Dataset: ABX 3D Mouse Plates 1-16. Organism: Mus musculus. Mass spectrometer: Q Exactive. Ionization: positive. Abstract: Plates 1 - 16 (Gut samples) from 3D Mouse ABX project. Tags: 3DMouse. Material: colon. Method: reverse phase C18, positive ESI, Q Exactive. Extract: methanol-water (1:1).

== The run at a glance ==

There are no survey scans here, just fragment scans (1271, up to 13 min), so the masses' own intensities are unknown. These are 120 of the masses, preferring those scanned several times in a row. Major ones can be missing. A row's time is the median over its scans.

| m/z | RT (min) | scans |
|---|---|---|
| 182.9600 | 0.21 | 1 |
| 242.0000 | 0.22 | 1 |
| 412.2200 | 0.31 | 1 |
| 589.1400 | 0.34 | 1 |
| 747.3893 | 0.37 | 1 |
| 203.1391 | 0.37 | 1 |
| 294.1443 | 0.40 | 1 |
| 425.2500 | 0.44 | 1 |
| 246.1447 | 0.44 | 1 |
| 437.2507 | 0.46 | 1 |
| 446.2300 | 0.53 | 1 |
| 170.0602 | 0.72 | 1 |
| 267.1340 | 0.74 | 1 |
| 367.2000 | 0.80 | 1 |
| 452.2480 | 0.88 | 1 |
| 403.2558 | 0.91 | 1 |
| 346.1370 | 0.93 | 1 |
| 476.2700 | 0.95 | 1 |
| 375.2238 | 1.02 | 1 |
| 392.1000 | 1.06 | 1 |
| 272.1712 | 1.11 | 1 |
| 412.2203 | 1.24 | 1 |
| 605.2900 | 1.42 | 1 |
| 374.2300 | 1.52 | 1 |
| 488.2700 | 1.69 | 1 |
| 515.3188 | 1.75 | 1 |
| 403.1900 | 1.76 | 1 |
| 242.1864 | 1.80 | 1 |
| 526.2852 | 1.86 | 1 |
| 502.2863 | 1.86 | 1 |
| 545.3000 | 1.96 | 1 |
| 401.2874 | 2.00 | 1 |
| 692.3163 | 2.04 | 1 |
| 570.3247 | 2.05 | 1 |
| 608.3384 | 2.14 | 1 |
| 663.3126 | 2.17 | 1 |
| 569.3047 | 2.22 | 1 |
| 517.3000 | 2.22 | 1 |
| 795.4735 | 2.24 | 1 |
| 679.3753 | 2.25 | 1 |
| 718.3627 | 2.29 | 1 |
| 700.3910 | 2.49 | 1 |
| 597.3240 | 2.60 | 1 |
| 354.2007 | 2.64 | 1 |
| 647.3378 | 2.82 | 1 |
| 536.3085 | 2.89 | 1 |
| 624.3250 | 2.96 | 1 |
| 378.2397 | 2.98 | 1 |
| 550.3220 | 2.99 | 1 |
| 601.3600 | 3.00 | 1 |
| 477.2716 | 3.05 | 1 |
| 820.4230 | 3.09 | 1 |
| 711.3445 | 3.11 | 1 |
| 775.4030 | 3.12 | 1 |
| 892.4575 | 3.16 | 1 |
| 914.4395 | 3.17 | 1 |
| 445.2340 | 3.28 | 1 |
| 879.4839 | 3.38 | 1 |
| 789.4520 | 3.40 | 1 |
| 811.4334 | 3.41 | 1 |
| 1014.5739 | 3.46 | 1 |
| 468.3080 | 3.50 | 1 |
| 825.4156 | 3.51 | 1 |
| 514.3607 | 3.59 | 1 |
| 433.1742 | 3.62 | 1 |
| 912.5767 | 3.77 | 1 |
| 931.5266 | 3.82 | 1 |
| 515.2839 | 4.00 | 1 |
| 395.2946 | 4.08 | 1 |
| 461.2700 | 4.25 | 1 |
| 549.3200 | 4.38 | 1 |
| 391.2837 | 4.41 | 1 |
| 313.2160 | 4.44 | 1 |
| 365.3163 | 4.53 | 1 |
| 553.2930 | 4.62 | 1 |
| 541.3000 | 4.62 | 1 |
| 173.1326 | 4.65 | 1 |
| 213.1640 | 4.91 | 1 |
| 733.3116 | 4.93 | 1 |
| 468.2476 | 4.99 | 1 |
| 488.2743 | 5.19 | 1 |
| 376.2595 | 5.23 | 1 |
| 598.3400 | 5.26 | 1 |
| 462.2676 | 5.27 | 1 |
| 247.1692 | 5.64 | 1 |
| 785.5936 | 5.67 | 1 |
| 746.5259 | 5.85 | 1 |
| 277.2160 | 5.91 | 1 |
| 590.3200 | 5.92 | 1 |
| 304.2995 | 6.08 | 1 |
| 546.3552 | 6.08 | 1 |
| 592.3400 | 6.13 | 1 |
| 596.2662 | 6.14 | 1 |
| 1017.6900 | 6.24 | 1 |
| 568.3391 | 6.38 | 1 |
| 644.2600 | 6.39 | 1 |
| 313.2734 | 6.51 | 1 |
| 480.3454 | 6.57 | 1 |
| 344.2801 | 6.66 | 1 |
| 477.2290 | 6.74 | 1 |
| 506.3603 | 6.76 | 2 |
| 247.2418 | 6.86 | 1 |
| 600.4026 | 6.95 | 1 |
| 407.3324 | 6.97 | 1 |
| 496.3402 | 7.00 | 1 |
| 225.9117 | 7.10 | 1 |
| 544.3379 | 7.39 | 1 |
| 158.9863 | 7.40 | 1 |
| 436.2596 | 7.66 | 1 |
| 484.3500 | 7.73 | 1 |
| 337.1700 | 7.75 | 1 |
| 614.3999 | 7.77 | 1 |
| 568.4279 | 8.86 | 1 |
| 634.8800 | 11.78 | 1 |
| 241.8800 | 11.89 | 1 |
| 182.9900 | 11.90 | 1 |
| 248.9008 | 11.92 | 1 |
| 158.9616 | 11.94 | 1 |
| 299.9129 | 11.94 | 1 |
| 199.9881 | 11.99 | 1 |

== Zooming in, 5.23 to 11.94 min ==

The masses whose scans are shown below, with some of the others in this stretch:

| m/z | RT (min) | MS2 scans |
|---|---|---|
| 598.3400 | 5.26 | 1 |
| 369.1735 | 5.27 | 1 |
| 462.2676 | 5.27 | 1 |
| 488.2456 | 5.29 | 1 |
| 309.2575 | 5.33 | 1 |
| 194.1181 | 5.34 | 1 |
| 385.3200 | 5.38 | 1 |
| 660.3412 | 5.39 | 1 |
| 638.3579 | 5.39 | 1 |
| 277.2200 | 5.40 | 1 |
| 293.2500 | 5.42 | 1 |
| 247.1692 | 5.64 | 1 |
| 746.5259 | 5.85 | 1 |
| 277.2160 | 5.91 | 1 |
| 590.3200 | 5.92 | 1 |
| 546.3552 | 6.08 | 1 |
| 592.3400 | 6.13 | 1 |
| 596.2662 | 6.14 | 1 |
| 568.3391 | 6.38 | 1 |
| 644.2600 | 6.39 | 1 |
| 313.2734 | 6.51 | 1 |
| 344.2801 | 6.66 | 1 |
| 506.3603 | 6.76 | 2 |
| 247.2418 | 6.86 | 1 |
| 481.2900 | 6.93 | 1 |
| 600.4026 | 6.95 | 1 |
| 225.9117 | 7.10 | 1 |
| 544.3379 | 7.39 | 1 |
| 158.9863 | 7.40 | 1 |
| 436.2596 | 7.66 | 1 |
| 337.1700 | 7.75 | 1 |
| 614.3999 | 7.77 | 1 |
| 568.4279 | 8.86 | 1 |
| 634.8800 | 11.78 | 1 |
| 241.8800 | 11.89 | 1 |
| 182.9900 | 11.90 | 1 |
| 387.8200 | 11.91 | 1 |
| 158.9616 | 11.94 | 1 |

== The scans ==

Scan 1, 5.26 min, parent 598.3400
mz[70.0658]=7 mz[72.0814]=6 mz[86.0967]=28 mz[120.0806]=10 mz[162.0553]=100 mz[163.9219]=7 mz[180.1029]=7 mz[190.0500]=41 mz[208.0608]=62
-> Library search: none. Formula candidates: C31H52NO8S+, score 0.25; C34H48NO8+, score 0.20. Small ions: 120.0806 C8H10N+, 86.0967 C5H12N+, 72.0814 C4H10N+, 70.0658 C4H8N+. Possible markers: 86.0967 (leucine or isoleucine immonium).

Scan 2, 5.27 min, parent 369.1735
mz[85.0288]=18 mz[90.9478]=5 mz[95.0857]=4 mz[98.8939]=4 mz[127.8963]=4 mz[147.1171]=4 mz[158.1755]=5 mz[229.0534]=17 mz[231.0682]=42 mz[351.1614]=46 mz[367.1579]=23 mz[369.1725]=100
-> Likely iron adduct ion: FeC18H33O4+. Confidence 0.64.

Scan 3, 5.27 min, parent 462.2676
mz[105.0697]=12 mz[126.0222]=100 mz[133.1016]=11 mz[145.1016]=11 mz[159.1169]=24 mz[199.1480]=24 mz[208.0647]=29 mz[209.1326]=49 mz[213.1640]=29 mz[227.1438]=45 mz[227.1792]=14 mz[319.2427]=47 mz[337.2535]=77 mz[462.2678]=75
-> Tentative composition C26H40NO4S+. Confidence 0.64.
Fragment ions:
m/z 105.0697 C8H9+
m/z 126.0222 C2H8NO3S+
m/z 133.1016 C10H13+
m/z 145.1016 C11H13+
m/z 159.1169 C12H15+
m/z 199.1480 C15H19+
m/z 208.0647 C7H14NO4S+
m/z 209.1326 C16H17+
m/z 213.1640 C16H21+
m/z 227.1438 C16H19O+
m/z 227.1792 C17H23+
m/z 319.2427 C24H31+
m/z 337.2535 C24H33O+
m/z 462.2678 C26H40NO4S+ precursor

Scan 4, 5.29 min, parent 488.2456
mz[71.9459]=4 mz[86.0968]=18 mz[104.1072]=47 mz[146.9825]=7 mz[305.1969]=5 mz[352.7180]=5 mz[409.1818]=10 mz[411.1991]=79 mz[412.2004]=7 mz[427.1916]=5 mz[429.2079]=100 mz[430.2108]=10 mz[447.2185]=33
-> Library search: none. No confident formula. Small ions: 104.1072 C5H14NO+, 86.0968 C5H12N+. Possible markers: 104.1072 (choline), 86.0968 (leucine or isoleucine immonium).

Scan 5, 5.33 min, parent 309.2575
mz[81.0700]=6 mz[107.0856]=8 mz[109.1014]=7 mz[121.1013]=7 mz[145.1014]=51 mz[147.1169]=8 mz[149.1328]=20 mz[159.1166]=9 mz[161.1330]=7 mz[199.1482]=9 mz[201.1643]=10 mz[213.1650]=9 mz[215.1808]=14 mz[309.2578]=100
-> Tentative composition C23H33+. May be an in-source fragment. Confidence 0.87.
Fragment ions:
m/z 81.0700 C6H9+
m/z 107.0856 C8H11+
m/z 109.1014 C8H13+
m/z 121.1013 C9H13+
m/z 145.1014 C11H13+
m/z 147.1169 C11H15+
m/z 149.1328 C11H17+
m/z 159.1166 C12H15+
m/z 161.1330 C12H17+
m/z 199.1482 C15H19+
m/z 201.1643 C15H21+
m/z 213.1650 C16H21+ (loss of C7H12)
m/z 215.1808 C16H23+ (loss of C7H10)
m/z 309.2578 C23H33+ precursor

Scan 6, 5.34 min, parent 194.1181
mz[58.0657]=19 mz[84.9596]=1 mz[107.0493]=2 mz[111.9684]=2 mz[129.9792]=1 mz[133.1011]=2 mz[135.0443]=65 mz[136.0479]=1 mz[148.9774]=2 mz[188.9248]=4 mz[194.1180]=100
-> [M]+ of C11H16NO2; best candidate, uncertain: (4-carboxyphenyl)methyl-trimethylazanium, C[N+](C)(C)Cc1ccc(C(=O)O)cc1. Confidence 0.58.
Possible structures for C11H16NO2 [M]+ (probability):
(4-carboxyphenyl)methyl-trimethylazanium, C[N+](C)(C)Cc1ccc(C(=O)O)cc1: 58%
(3-carboxyphenyl)methyl-trimethylazanium, C[N+](C)(C)Cc1cccc(C(=O)O)c1: 6%
none of these: 36%
Fragment ions:
m/z 58.0657 C3H8N+
m/z 135.0443 C8H7O2+ (loss of C3H9N)
m/z 194.1180 C11H16NO2+ precursor

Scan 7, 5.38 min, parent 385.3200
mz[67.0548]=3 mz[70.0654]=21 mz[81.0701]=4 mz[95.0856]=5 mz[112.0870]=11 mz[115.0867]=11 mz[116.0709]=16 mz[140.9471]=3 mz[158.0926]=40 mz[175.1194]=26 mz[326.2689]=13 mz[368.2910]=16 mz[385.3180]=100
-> [M+H]+ of C20H40N4O3; a weak lead is C14:0 N-Acyl Arginine, CCCCCCCCCCCCCC(=O)NC(CCCN=C(N)N)C(=O)O or something close to it. Confidence 0.58.
Fragment ions:
m/z 67.0548 C5H7+
m/z 70.0654 C4H8N+
m/z 81.0701 C6H9+
m/z 95.0856 C7H11+
m/z 112.0870 C5H10N3+
m/z 115.0867 C5H11N2O+
m/z 116.0709 C5H10NO2+
m/z 158.0926 C6H12N3O2+
m/z 175.1194 C6H15N4O2+
m/z 326.2689 C19H36NO3+ (loss of CH5N3)
m/z 368.2910 C20H38N3O3+ (loss of NH3)
m/z 385.3180 C20H41N4O3+ precursor

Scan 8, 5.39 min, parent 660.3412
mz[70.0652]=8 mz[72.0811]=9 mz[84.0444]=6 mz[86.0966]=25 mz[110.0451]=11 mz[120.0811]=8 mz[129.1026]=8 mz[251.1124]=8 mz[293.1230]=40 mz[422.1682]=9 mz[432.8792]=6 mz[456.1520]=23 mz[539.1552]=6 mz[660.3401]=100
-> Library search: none. No confident formula. Small ions: 129.1026 C6H13N2O+, 120.0811 C8H10N+, 86.0966 C5H12N+, 84.0444 C4H6NO+, 72.0811 C4H10N+, 70.0652 C4H8N+. Possible markers: 120.0811 (phenylalanine immonium), 86.0966 (leucine or isoleucine immonium), 70.0652 (proline immonium).

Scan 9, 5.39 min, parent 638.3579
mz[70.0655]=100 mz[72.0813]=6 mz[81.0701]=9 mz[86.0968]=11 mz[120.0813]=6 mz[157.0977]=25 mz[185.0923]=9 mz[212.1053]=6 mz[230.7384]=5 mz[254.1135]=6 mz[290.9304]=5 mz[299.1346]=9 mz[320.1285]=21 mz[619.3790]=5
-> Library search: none. No confident formula. Small ions: 157.0977 C7H13N2O2+, 120.0813 C8H10N+, 86.0968 C5H12N+, 81.0701 C6H9+, 72.0813 C4H10N+, 70.0655 C4H8N+. Possible markers: 70.0655 (proline immonium).

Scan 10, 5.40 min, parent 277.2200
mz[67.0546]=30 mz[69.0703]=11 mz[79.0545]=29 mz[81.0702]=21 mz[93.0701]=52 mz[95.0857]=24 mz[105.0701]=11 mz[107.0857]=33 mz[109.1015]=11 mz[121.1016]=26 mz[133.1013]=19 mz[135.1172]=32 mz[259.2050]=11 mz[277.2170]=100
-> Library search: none. Formula candidates: C15H33O2S+, score 0.19. Small ions: 69.0703 C5H9+, 67.0546 C5H7+.

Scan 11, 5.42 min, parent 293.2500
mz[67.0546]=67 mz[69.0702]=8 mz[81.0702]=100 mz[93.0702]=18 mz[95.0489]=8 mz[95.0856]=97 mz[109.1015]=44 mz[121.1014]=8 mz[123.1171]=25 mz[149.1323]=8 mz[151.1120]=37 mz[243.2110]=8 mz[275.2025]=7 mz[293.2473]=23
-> Tentative composition C19H33O2+. Confidence 0.80.
Fragment ions:
m/z 67.0546 C5H7+
m/z 69.0702 C5H9+
m/z 81.0702 C6H9+
m/z 93.0702 C7H9+
m/z 95.0489 C6H7O+
m/z 95.0856 C7H11+
m/z 109.1015 C8H13+
m/z 121.1014 C9H13+
m/z 123.1171 C9H15+
m/z 149.1323 C11H17+
m/z 151.1120 C10H15O+
m/z 243.2110 C18H27+
m/z 293.2473 C19H33O2+ precursor

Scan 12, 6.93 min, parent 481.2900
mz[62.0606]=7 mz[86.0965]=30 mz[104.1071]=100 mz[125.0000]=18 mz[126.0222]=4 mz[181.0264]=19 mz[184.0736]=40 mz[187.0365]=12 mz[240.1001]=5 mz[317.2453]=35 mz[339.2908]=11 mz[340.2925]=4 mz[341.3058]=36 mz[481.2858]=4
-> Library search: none. No confident formula. Small ions: 104.1071 C5H14NO+, 86.0965 C5H12N+, 62.0606 C2H8NO+. Possible markers: 104.1071 (choline).

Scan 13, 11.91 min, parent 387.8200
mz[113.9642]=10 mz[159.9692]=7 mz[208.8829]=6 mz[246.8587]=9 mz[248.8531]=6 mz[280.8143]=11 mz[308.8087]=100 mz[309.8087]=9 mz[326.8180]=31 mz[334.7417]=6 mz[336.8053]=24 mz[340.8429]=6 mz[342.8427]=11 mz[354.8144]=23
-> Likely inorganic or metal-containing ion. Confidence 0.80.

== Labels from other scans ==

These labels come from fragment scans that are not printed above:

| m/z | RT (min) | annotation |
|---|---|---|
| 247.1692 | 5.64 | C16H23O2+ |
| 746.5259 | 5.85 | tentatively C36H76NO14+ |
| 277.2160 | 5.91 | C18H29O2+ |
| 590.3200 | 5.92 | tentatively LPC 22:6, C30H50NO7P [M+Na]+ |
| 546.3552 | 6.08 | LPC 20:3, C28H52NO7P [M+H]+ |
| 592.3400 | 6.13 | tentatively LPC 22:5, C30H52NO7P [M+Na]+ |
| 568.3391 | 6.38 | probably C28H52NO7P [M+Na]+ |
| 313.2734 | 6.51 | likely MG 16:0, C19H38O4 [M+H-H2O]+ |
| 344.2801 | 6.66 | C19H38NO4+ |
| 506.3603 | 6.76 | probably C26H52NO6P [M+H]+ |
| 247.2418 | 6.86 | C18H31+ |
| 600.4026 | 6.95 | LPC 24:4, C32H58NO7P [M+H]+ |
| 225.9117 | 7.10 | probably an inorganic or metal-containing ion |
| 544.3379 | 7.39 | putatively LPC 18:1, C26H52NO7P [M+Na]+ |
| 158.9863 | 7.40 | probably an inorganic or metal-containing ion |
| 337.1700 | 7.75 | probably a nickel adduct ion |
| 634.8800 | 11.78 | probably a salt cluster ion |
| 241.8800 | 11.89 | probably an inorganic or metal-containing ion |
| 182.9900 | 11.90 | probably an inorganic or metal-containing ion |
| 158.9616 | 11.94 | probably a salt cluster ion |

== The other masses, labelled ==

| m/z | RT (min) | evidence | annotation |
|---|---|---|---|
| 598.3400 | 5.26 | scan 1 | unassigned |
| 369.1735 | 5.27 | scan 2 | probably an iron adduct ion |
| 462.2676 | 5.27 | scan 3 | tentatively C26H40NO4S+ |
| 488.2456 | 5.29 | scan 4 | unassigned |
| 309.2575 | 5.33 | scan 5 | tentatively C23H33+ |
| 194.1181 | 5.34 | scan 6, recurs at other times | tentatively (4-carboxyphenyl)methyl-trimethylazanium, C11H16NO2 [M]+, usually a lab contaminant (perhaps background, or a peak's tail) |
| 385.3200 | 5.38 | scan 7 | tentatively C14:0 N-Acyl Arginine or an isomer, C20H40N4O3 [M+H]+ |
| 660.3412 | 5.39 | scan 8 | unassigned |
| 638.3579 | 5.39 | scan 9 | unassigned |
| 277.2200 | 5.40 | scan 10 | unassigned |
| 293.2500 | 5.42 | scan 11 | tentatively C19H33O2+ |
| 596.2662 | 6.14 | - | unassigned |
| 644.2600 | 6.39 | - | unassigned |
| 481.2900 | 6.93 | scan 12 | unassigned |
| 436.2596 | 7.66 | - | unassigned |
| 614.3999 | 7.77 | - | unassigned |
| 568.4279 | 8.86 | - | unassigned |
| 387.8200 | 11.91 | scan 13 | probably an inorganic or metal-containing ion |